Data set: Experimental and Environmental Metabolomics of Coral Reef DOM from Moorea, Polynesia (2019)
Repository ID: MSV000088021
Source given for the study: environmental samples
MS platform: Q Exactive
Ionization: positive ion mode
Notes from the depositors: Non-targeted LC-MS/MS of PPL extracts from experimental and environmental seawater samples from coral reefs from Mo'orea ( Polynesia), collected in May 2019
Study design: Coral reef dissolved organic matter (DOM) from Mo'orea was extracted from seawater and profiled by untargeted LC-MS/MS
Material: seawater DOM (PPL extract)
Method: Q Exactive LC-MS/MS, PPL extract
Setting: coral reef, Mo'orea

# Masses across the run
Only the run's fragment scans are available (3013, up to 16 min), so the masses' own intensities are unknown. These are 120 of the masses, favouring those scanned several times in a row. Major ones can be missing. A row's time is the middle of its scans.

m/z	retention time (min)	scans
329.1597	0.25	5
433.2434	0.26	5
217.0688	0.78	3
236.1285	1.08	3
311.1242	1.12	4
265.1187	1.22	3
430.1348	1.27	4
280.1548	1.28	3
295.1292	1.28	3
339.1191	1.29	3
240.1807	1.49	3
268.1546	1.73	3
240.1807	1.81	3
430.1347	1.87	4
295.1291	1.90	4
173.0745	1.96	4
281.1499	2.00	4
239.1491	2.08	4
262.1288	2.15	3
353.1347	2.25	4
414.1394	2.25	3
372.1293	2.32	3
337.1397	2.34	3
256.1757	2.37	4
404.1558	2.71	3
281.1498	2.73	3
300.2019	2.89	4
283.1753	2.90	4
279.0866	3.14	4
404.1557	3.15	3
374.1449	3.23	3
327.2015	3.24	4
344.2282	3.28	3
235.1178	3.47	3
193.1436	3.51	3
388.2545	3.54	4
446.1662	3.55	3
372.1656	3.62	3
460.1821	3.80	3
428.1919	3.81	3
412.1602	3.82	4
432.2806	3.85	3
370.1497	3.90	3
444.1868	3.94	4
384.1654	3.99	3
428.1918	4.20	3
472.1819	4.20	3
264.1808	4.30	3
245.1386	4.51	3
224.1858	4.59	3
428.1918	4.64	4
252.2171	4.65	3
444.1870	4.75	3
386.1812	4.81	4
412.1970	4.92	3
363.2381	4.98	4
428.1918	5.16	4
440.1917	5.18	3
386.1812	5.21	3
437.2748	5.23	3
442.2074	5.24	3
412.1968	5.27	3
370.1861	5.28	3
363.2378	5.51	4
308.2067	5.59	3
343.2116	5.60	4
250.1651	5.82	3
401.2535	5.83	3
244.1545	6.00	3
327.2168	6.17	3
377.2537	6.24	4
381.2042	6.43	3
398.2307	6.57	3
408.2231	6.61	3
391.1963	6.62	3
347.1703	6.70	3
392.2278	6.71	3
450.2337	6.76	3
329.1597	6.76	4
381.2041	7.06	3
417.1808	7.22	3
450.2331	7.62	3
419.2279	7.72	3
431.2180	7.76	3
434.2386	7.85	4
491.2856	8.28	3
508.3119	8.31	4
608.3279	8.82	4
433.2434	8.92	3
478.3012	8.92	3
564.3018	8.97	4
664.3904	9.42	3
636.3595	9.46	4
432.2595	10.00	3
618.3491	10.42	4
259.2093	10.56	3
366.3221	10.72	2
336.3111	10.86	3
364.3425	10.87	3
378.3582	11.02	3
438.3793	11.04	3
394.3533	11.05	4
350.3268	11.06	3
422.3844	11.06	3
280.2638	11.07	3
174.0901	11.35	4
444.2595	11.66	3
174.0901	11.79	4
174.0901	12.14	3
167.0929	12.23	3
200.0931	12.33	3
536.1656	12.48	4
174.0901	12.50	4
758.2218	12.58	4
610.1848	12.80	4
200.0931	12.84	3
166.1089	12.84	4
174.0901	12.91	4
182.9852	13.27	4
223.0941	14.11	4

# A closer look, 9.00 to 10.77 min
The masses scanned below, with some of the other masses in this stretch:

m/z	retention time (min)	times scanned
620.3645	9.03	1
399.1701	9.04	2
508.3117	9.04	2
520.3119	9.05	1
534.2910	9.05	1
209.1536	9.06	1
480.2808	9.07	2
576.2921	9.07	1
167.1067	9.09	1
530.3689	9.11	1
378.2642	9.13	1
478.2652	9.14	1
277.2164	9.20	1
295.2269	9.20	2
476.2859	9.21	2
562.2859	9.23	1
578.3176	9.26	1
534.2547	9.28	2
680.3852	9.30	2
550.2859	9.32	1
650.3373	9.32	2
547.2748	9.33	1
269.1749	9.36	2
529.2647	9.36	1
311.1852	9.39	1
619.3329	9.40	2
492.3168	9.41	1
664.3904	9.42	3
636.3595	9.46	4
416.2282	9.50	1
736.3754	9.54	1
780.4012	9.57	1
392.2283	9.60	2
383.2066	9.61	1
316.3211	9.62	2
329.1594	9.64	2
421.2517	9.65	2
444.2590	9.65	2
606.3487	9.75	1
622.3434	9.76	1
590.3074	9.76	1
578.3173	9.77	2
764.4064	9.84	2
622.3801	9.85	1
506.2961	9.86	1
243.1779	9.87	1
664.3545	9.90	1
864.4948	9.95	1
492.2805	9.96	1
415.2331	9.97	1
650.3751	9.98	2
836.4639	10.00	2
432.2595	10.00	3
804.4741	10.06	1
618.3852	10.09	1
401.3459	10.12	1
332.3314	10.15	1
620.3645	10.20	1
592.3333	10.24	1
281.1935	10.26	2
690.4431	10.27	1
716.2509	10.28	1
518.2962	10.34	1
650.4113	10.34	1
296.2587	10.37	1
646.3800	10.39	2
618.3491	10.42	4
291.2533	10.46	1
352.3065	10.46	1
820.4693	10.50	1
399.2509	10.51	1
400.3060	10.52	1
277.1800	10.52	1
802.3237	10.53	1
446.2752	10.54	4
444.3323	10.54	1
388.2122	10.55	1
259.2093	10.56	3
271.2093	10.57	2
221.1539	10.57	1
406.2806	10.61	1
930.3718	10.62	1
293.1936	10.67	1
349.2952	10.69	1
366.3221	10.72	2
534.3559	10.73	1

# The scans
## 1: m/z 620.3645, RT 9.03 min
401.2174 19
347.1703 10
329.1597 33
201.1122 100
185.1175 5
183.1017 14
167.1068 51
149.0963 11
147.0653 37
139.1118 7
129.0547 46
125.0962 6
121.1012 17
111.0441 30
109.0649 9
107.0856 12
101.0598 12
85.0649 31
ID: C30H54NO12+; most likely C30H50O12 as [M+NH4]+. No structure assigned.
Fragment ions: 401.2174 = C20H33O8+; 347.1703 = C16H27O8+; 329.1597 = C16H25O7+; 201.1122 = C10H17O4+; 185.1175 = C10H17O3+; 183.1017 = C10H15O3+; 167.1068 = C10H15O2+; 149.0963 = C10H13O+; 139.1118 = C9H15O+; 125.0962 = C8H13O+; 121.1012 = C9H13+; 111.0441 = C6H7O2+; 109.0649 = C7H9O+; 107.0856 = C8H11+; 101.0598 = C5H9O2+; 85.0649 = C5H9O+

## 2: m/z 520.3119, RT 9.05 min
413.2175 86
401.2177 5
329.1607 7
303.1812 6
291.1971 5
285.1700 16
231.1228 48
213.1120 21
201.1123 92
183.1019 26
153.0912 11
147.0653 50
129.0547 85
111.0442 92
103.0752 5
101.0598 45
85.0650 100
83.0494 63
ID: C25H46NO10+; most likely C25H42O10 as [M+NH4]+. No structure assigned.
Fragment ions: 401.2177 = C20H33O8+; 329.1607 = C16H25O7+; 303.1812 = C15H27O6+; 285.1700 = C15H25O5+; 231.1228 = C11H19O5+; 213.1120 = C11H17O4+; 201.1123 = C10H17O4+; 183.1019 = C10H15O3+; 153.0912 = C9H13O2+; 111.0442 = C6H7O2+; 103.0752 = C5H11O2+; 101.0598 = C5H9O2+; 85.0650 = C5H9O+; 83.0494 = C5H7O+

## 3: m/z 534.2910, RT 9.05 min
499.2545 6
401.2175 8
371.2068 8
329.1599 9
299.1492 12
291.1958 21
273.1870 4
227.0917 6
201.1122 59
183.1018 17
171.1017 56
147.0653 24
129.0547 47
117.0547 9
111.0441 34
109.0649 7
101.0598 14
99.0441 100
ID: C25H44NO11+; most likely C25H40O11 as [M+NH4]+. No structure assigned.
Fragment ions: 499.2545 = C25H39O10+ (loss of H2O + NH3); 401.2175 = C20H33O8+; 371.2068 = C19H31O7+; 329.1599 = C16H25O7+; 299.1492 = C15H23O6+; 291.1958 = C18H27O3+; 227.0917 = C11H15O5+; 201.1122 = C10H17O4+; 183.1018 = C10H15O3+; 171.1017 = C9H15O3+; 117.0547 = C5H9O3+; 111.0441 = C6H7O2+; 109.0649 = C7H9O+; 101.0598 = C5H9O2+; 99.0441 = C5H7O2+

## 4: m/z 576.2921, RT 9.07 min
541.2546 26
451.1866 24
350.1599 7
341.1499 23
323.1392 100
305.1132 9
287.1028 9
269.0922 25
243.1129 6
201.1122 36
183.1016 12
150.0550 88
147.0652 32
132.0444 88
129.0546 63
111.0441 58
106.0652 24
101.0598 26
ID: C29H42N3O9+; most likely C29H38N2O9 as [M+NH4]+. No structure assigned.
Fragment ions: 541.2546 = C29H37N2O8+ (loss of H2O + NH3); 350.1599 = C18H24NO6+; 341.1499 = C19H21N2O4+; 323.1392 = C19H19N2O3+; 305.1132 = C15H17N2O5+; 287.1028 = C15H15N2O4+; 269.0922 = C15H13N2O3+; 243.1129 = C14H15N2O2+; 201.1122 = C10H17O4+; 183.1016 = C10H15O3+; 150.0550 = C8H8NO2+; 132.0444 = C8H6NO+; 111.0441 = C6H7O2+; 106.0652 = C7H8N+; 101.0598 = C5H9O2+

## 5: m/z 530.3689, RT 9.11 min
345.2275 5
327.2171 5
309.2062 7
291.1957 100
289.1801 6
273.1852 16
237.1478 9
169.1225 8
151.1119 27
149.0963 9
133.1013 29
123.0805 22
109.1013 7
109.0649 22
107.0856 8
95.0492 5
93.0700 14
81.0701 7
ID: C28H52NO8+; most likely C28H48O8 as [M+NH4]+. No structure assigned.
Fragment ions: 345.2275 = C18H33O6+; 327.2171 = C18H31O5+; 309.2062 = C18H29O4+; 291.1957 = C18H27O3+; 289.1801 = C18H25O3+; 273.1852 = C18H25O2+; 237.1478 = C14H21O3+; 169.1225 = C10H17O2+; 151.1119 = C10H15O+; 149.0963 = C10H13O+; 133.1013 = C10H13+; 123.0805 = C8H11O+; 109.1013 = C8H13+; 109.0649 = C7H9O+; 107.0856 = C8H11+; 95.0492 = C6H7O+; 93.0700 = C7H9+; 81.0701 = C6H9+

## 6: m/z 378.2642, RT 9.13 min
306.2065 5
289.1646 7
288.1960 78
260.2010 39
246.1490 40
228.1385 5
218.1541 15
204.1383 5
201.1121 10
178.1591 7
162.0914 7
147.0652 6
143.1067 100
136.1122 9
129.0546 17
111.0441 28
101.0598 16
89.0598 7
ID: Ion formula C22H36NO4+; adduct and structure open.
Fragment ions: 306.2065 = C18H28NO3+ (loss of C4H8O); 288.1960 = C18H26NO2+ (loss of C4H10O2); 260.2010 = C17H26NO+; 246.1490 = C15H20NO2+; 218.1541 = C14H20NO+; 204.1383 = C13H18NO+; 201.1121 = C10H17O4+; 178.1591 = C12H20N+; 162.0914 = C10H12NO+; 143.1067 = C8H15O2+; 136.1122 = C9H14N+; 111.0441 = C6H7O2+; 101.0598 = C5H9O2+

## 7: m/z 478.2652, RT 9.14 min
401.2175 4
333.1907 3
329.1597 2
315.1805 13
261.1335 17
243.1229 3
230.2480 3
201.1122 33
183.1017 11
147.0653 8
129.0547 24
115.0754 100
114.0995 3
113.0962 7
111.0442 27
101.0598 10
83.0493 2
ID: C22H40NO10+; most likely C22H36O10 as [M+NH4]+. No structure assigned. Class: Carboxylic acids and derivatives.
Fragment ions: 401.2175 = C20H33O8+ (loss of C2H7NO2); 315.1805 = C16H27O6+; 261.1335 = C12H21O6+; 201.1122 = C10H17O4+; 183.1017 = C10H15O3+; 115.0754 = C6H11O2+; 113.0962 = C7H13O+; 111.0442 = C6H7O2+; 101.0598 = C5H9O2+

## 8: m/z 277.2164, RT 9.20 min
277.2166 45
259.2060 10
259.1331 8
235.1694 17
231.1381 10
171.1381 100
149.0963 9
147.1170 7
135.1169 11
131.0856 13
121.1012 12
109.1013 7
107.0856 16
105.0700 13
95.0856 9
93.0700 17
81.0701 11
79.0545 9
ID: Ion formula C18H29O2+; adduct and structure open. Possibly formed in the source.
Fragment ions: 277.2166 = C18H29O2+ (precursor); 259.2060 = C18H27O+ (loss of H2O); 235.1694 = C15H23O2+ (loss of C3H6); 171.1381 = C10H19O2+; 149.0963 = C10H13O+; 147.1170 = C11H15+; 135.1169 = C10H15+; 131.0856 = C10H11+; 121.1012 = C9H13+; 109.1013 = C8H13+; 107.0856 = C8H11+; 105.0700 = C8H9+; 95.0856 = C7H11+; 93.0700 = C7H9+; 81.0701 = C6H9+; 79.0545 = C6H7+

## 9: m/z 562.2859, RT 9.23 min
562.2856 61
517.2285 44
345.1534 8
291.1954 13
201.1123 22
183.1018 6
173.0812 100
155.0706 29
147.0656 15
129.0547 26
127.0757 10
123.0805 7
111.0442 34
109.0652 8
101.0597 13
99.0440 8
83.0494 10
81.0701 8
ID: Best ion formula, uncertain: C26H44NO12+.
Fragment ions: 562.2856 = C26H44NO12+ (precursor); 517.2285 = C24H37O12+ (loss of C2H7N); 291.1954 = C18H27O3+; 201.1123 = C10H17O4+; 183.1018 = C10H15O3+; 173.0812 = C8H13O4+; 155.0706 = C8H11O3+; 127.0757 = C7H11O2+; 123.0805 = C8H11O+; 111.0442 = C6H7O2+; 109.0652 = C7H9O+; 101.0597 = C5H9O2+; 99.0440 = C5H7O2+; 83.0494 = C5H7O+; 81.0701 = C6H9+

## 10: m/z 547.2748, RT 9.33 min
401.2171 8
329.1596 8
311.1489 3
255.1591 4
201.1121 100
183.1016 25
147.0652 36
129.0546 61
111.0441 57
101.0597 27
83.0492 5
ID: C26H43O12+; most likely C26H42O12 as [M+H]+. No structure assigned. Class: Carboxylic acids and derivatives.
Fragment ions: 401.2171 = C20H33O8+; 329.1596 = C16H25O7+; 201.1121 = C10H17O4+; 183.1016 = C10H15O3+; 111.0441 = C6H7O2+; 101.0597 = C5H9O2+; 83.0492 = C5H7O+
Structure candidates for C26H42O12 [M+H]+, most likely first: O=C(O)CCCCC(=O)OCCCCOC(=O)CCCCC(=O)OCCCCOC(=O)CCCCC(=O)O (in silico) (0.16); something else (0.84)

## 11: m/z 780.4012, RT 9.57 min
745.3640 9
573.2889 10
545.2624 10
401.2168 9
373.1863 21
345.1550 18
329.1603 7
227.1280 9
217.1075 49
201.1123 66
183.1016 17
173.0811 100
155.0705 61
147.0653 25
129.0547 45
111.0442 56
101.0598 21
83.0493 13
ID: C36H62NO17+; most likely C36H58O17 as [M+NH4]+. No structure assigned.
Fragment ions: 745.3640 = C36H57O16+ (loss of H2O + NH3); 401.2168 = C20H33O8+; 373.1863 = C18H29O8+; 345.1550 = C16H25O8+; 329.1603 = C16H25O7+; 227.1280 = C12H19O4+; 217.1075 = C10H17O5+; 201.1123 = C10H17O4+; 183.1016 = C10H15O3+; 173.0811 = C8H13O4+; 155.0705 = C8H11O3+; 111.0442 = C6H7O2+; 101.0598 = C5H9O2+; 83.0493 = C5H7O+

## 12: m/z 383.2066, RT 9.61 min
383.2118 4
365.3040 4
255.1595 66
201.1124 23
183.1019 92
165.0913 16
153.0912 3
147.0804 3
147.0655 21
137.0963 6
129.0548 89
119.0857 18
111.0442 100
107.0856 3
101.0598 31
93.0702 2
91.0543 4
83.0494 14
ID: Best ion formula, uncertain: C20H31O7+.
Fragment ions: 255.1595 = C14H23O4+; 201.1124 = C10H17O4+; 183.1019 = C10H15O3+; 165.0913 = C10H13O2+; 137.0963 = C9H13O+; 119.0857 = C9H11+; 111.0442 = C6H7O2+; 101.0598 = C5H9O2+; 91.0543 = C7H7+; 83.0494 = C5H7O+

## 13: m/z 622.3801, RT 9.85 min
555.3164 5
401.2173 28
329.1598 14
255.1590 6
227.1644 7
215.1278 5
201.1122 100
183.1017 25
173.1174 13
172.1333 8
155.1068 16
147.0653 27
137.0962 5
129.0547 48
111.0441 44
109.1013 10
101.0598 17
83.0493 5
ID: Best ion formula, uncertain: C30H56NO12+.
Fragment ions: 555.3164 = C29H47O10+; 401.2173 = C20H33O8+; 329.1598 = C16H25O7+; 255.1590 = C14H23O4+; 227.1644 = C13H23O3+; 215.1278 = C11H19O4+; 201.1122 = C10H17O4+; 183.1017 = C10H15O3+; 173.1174 = C9H17O3+; 172.1333 = C9H18NO2+; 155.1068 = C9H15O2+; 137.0962 = C9H13O+; 111.0441 = C6H7O2+; 109.1013 = C8H13+; 101.0598 = C5H9O2+; 83.0493 = C5H7O+

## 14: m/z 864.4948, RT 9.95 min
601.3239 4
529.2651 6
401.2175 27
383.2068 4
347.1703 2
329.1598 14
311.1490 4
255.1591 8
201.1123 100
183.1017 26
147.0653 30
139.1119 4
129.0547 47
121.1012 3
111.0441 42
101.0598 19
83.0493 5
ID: Best ion formula, uncertain: C42H74NO17+.
Fragment ions: 601.3239 = C30H49O12+; 529.2651 = C26H41O11+; 401.2175 = C20H33O8+; 383.2068 = C20H31O7+; 329.1598 = C16H25O7+; 311.1490 = C16H23O6+; 255.1591 = C14H23O4+; 201.1123 = C10H17O4+; 183.1017 = C10H15O3+; 139.1119 = C9H15O+; 111.0441 = C6H7O2+; 101.0598 = C5H9O2+; 83.0493 = C5H7O+

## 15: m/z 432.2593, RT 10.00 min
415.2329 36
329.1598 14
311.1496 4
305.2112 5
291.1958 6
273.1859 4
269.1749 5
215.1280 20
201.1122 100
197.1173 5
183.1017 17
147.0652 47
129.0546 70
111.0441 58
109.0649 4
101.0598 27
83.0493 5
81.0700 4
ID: C21H38NO8+; most likely C21H34O8 as [M+NH4]+. No structure assigned.
Fragment ions: 415.2329 = C21H35O8+ (loss of NH3); 329.1598 = C16H25O7+; 305.2112 = C19H29O3+; 291.1958 = C18H27O3+; 269.1749 = C15H25O4+; 215.1280 = C11H19O4+; 201.1122 = C10H17O4+; 197.1173 = C11H17O3+; 183.1017 = C10H15O3+; 111.0441 = C6H7O2+; 109.0649 = C7H9O+; 101.0598 = C5H9O2+; 83.0493 = C5H7O+; 81.0700 = C6H9+

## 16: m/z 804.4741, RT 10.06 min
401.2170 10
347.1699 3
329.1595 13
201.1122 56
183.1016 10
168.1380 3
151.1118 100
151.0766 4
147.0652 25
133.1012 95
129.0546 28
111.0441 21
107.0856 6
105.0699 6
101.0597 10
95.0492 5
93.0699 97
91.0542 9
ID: Fragments with one fitting formula: 151.1118 C10H15O+, 133.1012 C10H13+, 111.0441 C6H7O2+, 107.0856 C8H11+, 105.0699 C8H9+, 101.0597 C5H9O2+, 93.0699 C7H9+, 91.0542 C7H7+.

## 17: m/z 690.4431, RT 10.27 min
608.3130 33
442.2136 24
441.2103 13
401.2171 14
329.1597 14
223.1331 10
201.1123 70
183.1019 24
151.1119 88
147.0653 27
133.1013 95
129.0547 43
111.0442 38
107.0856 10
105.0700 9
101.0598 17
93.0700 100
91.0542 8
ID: Best ion formula, uncertain: C35H64NO12+.
Fragment ions: 401.2171 = C20H33O8+; 329.1597 = C16H25O7+; 223.1331 = C13H19O3+; 201.1123 = C10H17O4+; 183.1019 = C10H15O3+; 151.1119 = C10H15O+; 133.1013 = C10H13+; 111.0442 = C6H7O2+; 107.0856 = C8H11+; 105.0700 = C8H9+; 101.0598 = C5H9O2+; 93.0700 = C7H9+; 91.0542 = C7H7+

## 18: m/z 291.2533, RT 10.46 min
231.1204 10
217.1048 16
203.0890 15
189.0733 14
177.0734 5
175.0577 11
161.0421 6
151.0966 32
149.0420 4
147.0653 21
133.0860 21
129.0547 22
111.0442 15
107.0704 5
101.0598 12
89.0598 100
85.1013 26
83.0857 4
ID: C16H35O4+; most likely C16H34O4 as [M+H]+. No structure assigned. Class: Organooxygen compounds.
Fragment ions: 151.0966 = C6H15O4+; 107.0704 = C4H11O3+; 101.0598 = C5H9O2+; 85.1013 = C6H13+; 83.0857 = C6H11+
Structure candidates for C16H34O4 [M+H]+, most likely first: 2-[2-(2-decoxyethoxy)ethoxy]ethanol, CCCCCCCCCCOCCOCCOCCO (0.40); something else (0.60)

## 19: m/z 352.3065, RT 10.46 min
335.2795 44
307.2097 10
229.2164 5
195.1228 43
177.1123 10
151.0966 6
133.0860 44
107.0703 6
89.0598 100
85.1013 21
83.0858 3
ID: C18H42NO5+; most likely C18H38O5 as [M+NH4]+. No structure assigned. Class: Organooxygen compounds.
Fragment ions: 335.2795 = C18H39O5+ (loss of NH3); 195.1228 = C8H19O5+; 151.0966 = C6H15O4+; 107.0703 = C4H11O3+; 85.1013 = C6H13+
Structure candidates for C18H38O5 [M+NH4]+, most likely first: 2-[2-[2-(2-decoxyethoxy)ethoxy]ethoxy]ethanol, CCCCCCCCCCOCCOCCOCCOCCO (0.37); 2-[2-[2-[2-(8-methylnonoxy)ethoxy]ethoxy]ethoxy]ethanol, CC(C)CCCCCCCOCCOCCOCCOCCO (0.05); something else (0.58)

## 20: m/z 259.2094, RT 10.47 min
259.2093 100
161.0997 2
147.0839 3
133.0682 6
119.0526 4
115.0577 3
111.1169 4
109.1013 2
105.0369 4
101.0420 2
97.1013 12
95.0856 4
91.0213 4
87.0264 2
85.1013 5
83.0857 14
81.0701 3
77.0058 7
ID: C15H31OS+; most likely C15H30OS as [M+H]+. No structure assigned.
Fragment ions: 259.2093 = C15H31OS+ (precursor); 161.0997 = C8H17OS+ (loss of C7H14); 133.0682 = C6H13OS+; 119.0526 = C5H11OS+; 115.0577 = C6H11S+; 111.1169 = C8H15+; 109.1013 = C8H13+; 105.0369 = C4H9OS+; 101.0420 = C5H9S+; 97.1013 = C7H13+; 95.0856 = C7H11+; 91.0213 = C3H7OS+; 87.0264 = C4H7S+; 85.1013 = C6H13+; 83.0857 = C6H11+; 81.0701 = C6H9+; 77.0058 = C2H5OS+

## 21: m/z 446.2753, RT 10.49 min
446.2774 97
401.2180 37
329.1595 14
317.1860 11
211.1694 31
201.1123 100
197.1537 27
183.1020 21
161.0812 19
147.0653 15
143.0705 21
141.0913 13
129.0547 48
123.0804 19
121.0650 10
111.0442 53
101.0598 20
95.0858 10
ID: Best ion formula, uncertain: C22H40NO8+.
Fragment ions: 446.2774 = C22H40NO8+ (precursor); 401.2180 = C20H33O8+ (loss of C2H7N); 329.1595 = C16H25O7+; 211.1694 = C13H23O2+; 201.1123 = C10H17O4+; 197.1537 = C12H21O2+; 183.1020 = C10H15O3+; 161.0812 = C7H13O4+; 143.0705 = C7H11O3+; 141.0913 = C8H13O2+; 123.0804 = C8H11O+; 121.0650 = C8H9O+; 111.0442 = C6H7O2+; 101.0598 = C5H9O2+; 95.0858 = C7H11+

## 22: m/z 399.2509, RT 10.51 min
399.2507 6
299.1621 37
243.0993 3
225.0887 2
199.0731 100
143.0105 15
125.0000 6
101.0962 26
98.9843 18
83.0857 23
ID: Neutral formula C18H39O7P ([M+H]+); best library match Tri(butoxyethyl)phosphate, SMILES CCCCOCCOP(=O)(OCCOCCCC)OCCOCCCC. Class: Organic acids and derivatives / Organic phosphoric acids and derivatives.
Fragment ions: 399.2507 = C18H40O7P+ (precursor); 299.1621 = C12H28O6P+ (piece *OP(=O)(OCCOCCCC)OCCOCCCC); 243.0993 = C8H20O6P+; 225.0887 = C8H18O5P+; 199.0731 = C6H16O5P+; 143.0105 = C2H8O5P+; 125.0000 = C2H6O4P+; 101.0962 = C6H13O+ (piece *CCOCCCC); 98.9843 = H4O4P+; 83.0857 = C6H11+

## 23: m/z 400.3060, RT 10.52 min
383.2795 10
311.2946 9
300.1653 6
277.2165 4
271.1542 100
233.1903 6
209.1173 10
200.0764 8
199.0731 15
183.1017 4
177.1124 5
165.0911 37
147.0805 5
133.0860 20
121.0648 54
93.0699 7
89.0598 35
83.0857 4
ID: Ion formula C22H42NO5+; adduct and structure open.
Fragment ions: 383.2795 = C22H39O5+ (loss of NH3); 311.2946 = C20H39O2+ (loss of C2H3NO3); 271.1542 = C14H23O5+; 209.1173 = C12H17O3+; 183.1017 = C10H15O3+; 165.0911 = C10H13O2+; 121.0648 = C8H9O+; 93.0699 = C7H9+

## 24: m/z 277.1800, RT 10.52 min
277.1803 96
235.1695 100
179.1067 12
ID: Ion formula C17H25O3+; adduct and structure open.
Fragment ions: 277.1803 = C17H25O3+ (precursor); 235.1695 = C15H23O2+ (loss of C2H2O); 179.1067 = C11H15O2+ (loss of C6H10O)

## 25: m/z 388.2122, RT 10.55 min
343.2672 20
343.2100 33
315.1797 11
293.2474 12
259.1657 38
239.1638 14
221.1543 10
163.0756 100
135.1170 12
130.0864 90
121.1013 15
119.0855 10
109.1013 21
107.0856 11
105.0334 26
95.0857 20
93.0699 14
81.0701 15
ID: Ion formula C22H30NO5+; adduct and structure open.
Fragment ions: 239.1638 = C14H23O3+; 221.1543 = C14H21O2+; 163.0756 = C10H11O2+; 135.1170 = C10H15+; 121.1013 = C9H13+; 119.0855 = C9H11+; 109.1013 = C8H13+; 107.0856 = C8H11+; 105.0334 = C7H5O+; 95.0857 = C7H11+; 93.0699 = C7H9+; 81.0701 = C6H9+

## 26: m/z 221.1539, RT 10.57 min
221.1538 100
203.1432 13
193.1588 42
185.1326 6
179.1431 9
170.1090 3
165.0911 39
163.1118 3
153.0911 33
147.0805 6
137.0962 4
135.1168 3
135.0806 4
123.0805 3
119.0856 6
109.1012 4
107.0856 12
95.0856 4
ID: Ion formula C14H21O2+; adduct and structure open.
Fragment ions: 221.1538 = C14H21O2+ (precursor); 203.1432 = C14H19O+ (loss of H2O); 193.1588 = C13H21O+ (loss of CO); 185.1326 = C14H17+ (loss of 2 H2O); 179.1431 = C12H19O+ (loss of C2H2O); 165.0911 = C10H13O2+ (loss of C4H8); 163.1118 = C11H15O+ (loss of C3H6O); 153.0911 = C9H13O2+ (loss of C5H8); 137.0962 = C9H13O+ (loss of C5H8O); 135.1168 = C10H15+ (loss of C4H6O2); 135.0806 = C9H11O+ (loss of C5H10O); 123.0805 = C8H11O+ (loss of C6H10O); 119.0856 = C9H11+; 109.1012 = C8H13+; 107.0856 = C8H11+; 95.0856 = C7H11+

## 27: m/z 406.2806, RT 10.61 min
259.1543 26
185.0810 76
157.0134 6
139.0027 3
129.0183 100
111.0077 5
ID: C20H40NO7+; most likely C20H36O7 as [M+NH4]+. No structure assigned. Class: Carboxylic acids and derivatives.
Fragment ions: 259.1543 = C13H23O5+; 185.0810 = C9H13O4+; 157.0134 = C6H5O5+; 129.0183 = C5H5O4+; 111.0077 = C5H3O3+
Structure candidates for C20H36O7 [M+NH4]+, most likely first: CCCCCCOC(=O)C(O)(CC(=O)OCCCC)CC(=O)OCCCC (0.28); CCCCCCOC(=O)CC(O)(CC(=O)OCCCC)C(=O)OCCCC (in silico) (0.15); tributyl 2-ethoxypropane-1,2,3-tricarboxylate, CCCCOC(=O)CC(CC(=O)OCCCC)(OCC)C(=O)OCCCC (0.04); something else (0.53)

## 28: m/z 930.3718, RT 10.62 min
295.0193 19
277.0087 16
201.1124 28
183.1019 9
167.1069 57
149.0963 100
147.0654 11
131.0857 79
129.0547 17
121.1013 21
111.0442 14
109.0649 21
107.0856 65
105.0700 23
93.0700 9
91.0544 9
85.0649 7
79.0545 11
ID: Fragments with one fitting formula: 167.1069 C10H15O2+, 149.0963 C10H13O+, 131.0857 C10H11+, 121.1013 C9H13+, 111.0442 C6H7O2+, 109.0649 C7H9O+, 107.0856 C8H11+, 105.0700 C8H9+, 93.0700 C7H9+, 91.0544 C7H7+, 85.0649 C5H9O+, 79.0545 C6H7+.

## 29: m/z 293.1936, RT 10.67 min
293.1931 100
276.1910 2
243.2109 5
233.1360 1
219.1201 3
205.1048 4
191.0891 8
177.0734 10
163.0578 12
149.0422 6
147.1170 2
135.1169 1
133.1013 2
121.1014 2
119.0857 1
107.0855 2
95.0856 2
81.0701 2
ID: Ion formula C18H29OS+; adduct and structure open.
Fragment ions: 293.1931 = C18H29OS+ (precursor); 276.1910 = C18H28S+•; 243.2109 = C18H27+ (loss of H2OS); 233.1360 = C15H21S+ (loss of C3H8O); 219.1201 = C14H19S+ (loss of C4H10O); 205.1048 = C13H17S+ (loss of C5H12O); 191.0891 = C12H15S+; 177.0734 = C11H13S+; 163.0578 = C10H11S+; 149.0422 = C9H9S+; 147.1170 = C11H15+; 135.1169 = C10H15+; 133.1013 = C10H13+; 121.1014 = C9H13+; 119.0857 = C9H11+; 107.0855 = C8H11+; 95.0856 = C7H11+; 81.0701 = C6H9+

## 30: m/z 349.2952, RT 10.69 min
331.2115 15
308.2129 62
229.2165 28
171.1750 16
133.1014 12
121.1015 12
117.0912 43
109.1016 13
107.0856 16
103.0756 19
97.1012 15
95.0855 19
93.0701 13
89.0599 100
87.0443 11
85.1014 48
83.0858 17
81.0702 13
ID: C19H41O5+; most likely C19H40O5 as [M+H]+. No structure assigned. Class: Organooxygen compounds.
Fragment ions: 229.2165 = C14H29O2+; 171.1750 = C11H23O+; 133.1014 = C10H13+; 121.1015 = C9H13+; 117.0912 = C6H13O2+; 109.1016 = C8H13+; 107.0856 = C8H11+; 103.0756 = C5H11O2+; 97.1012 = C7H13+; 95.0855 = C7H11+; 93.0701 = C7H9+; 87.0443 = C4H7O2+; 85.1014 = C6H13+; 83.0858 = C6H11+; 81.0702 = C6H9+

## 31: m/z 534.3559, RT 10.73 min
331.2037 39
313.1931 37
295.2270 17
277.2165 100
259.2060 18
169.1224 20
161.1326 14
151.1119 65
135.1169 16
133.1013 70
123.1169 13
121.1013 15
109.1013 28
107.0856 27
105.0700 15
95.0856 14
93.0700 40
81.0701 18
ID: Candidate ion formulas, none certain: C27H53NO7P+, score 0.81. Top candidate: [M+H]+ of C27H52NO7P. Assuming C27H53NO7P+: fragments: 331.2037 C17H32O4P+, 313.1931 C17H30O3P+, 295.2270 C18H31O3+, 277.2165 C18H29O2+, 259.2060 C18H27O+, 169.1224 C10H17O2+, 161.1326 C12H17+, 151.1119 C10H15O+, 135.1169 C10H15+, 133.1013 C10H13+, 123.1169 C9H15+, 121.1013 C9H13+, 109.1013 C8H13+, 107.0856 C8H11+, 105.0700 C8H9+, 95.0856 C7H11+, 93.0700 C7H9+, 81.0701 C6H9+.

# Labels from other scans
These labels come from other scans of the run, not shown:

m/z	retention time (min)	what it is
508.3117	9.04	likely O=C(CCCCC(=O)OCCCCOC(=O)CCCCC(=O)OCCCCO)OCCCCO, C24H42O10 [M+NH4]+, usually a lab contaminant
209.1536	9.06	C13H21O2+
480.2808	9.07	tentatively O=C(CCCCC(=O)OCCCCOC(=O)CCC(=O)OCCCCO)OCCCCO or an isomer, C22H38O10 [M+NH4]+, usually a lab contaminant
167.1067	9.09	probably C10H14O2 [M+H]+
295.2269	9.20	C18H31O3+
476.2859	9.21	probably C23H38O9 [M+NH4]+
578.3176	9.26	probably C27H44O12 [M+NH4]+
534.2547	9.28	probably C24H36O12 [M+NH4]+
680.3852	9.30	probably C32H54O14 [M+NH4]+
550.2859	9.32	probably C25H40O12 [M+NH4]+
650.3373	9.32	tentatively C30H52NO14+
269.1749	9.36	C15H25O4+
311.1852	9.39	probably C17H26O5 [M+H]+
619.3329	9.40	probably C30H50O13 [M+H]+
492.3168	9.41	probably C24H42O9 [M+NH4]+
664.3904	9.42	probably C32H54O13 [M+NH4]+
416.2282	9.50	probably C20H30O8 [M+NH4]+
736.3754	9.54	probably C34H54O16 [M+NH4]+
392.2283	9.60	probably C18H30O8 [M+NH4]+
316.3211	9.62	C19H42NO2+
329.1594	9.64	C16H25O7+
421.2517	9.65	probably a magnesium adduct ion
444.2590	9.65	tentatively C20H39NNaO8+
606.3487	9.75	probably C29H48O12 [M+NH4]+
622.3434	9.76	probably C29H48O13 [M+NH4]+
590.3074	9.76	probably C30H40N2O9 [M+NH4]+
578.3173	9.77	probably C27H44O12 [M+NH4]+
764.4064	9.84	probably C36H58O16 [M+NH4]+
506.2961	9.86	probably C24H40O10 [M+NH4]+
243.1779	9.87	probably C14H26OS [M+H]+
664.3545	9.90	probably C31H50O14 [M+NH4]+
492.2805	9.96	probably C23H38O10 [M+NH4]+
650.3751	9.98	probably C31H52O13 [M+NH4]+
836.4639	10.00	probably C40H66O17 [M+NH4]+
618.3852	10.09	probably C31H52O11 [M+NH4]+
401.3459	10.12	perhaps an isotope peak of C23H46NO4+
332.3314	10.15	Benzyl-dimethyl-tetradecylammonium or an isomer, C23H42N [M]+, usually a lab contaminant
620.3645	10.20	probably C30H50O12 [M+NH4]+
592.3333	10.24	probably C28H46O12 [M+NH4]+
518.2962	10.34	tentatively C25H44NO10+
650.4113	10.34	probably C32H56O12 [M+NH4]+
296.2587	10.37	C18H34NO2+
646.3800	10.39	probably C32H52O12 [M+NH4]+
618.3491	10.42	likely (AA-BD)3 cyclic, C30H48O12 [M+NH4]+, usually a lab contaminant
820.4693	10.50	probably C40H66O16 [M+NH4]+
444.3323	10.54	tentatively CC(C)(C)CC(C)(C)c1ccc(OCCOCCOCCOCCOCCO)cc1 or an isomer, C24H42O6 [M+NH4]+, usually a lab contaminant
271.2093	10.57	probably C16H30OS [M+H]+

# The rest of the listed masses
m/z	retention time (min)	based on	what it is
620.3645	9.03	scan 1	probably C30H50O12 [M+NH4]+
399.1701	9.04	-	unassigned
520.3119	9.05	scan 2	probably C25H42O10 [M+NH4]+
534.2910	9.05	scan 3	probably C25H40O11 [M+NH4]+
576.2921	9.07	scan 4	probably C29H38N2O9 [M+NH4]+
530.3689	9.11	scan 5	probably C28H48O8 [M+NH4]+
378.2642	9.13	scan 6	C22H36NO4+
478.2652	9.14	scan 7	probably C22H36O10 [M+NH4]+
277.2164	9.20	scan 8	C18H29O2+
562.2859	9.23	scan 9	tentatively C26H44NO12+
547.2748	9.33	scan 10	probably C26H42O12 [M+H]+
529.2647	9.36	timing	probably [M+H-H2O]+ of the molecule that gives 547.2748 (C26H42O12)
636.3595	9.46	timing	probably [M+NH4]+ of the molecule that gives 619.3329 (C30H50O13)
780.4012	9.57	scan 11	probably C36H58O17 [M+NH4]+
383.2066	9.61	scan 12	tentatively C20H31O7+
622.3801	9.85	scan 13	tentatively C30H56NO12+
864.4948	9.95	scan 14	tentatively C42H74NO17+
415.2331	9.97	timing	probably [M+H]+ of the molecule that gives 432.2595 (C21H34O8)
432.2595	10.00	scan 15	probably C21H34O8 [M+NH4]+
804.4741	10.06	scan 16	unassigned
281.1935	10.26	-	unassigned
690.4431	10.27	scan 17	tentatively C35H64NO12+
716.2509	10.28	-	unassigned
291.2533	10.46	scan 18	probably C16H34O4 [M+H]+
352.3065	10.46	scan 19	probably C18H38O5 [M+NH4]+
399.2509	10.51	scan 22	putatively Tri(butoxyethyl)phosphate, C18H39O7P [M+H]+, usually a lab contaminant
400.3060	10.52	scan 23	C22H42NO5+
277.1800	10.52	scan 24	C17H25O3+
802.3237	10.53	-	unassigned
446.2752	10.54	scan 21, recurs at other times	tentatively C22H40NO8+ (perhaps background, or a peak's tail)
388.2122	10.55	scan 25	C22H30NO5+
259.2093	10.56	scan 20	probably C15H30OS [M+H]+
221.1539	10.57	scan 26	C14H21O2+
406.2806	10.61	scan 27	probably C20H36O7 [M+NH4]+
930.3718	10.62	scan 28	unassigned
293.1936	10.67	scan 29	C18H29OS+
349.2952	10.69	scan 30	probably C19H40O5 [M+H]+
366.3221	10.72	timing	probably [M+NH4]+ of the molecule that gives 349.2952 (C19H40O5)
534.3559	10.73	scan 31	unassigned

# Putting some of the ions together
- At 9.33 min, 2 masses probably come from one molecule, C26H42O12: 547.2748 [M+H]+ and 529.2647 [M+H-H2O]+.
- At 9.40 min, 2 masses probably come from one molecule, C30H50O13: 619.3329 [M+H]+ and 636.3595 [M+NH4]+.
- At 10.00 min, 2 masses probably come from one molecule, C21H34O8: 432.2595 [M+NH4]+ and 415.2331 [M+H]+.
- At 10.69 min, 2 masses probably come from one molecule, C19H40O5: 349.2952 [M+H]+ and 366.3221 [M+NH4]+.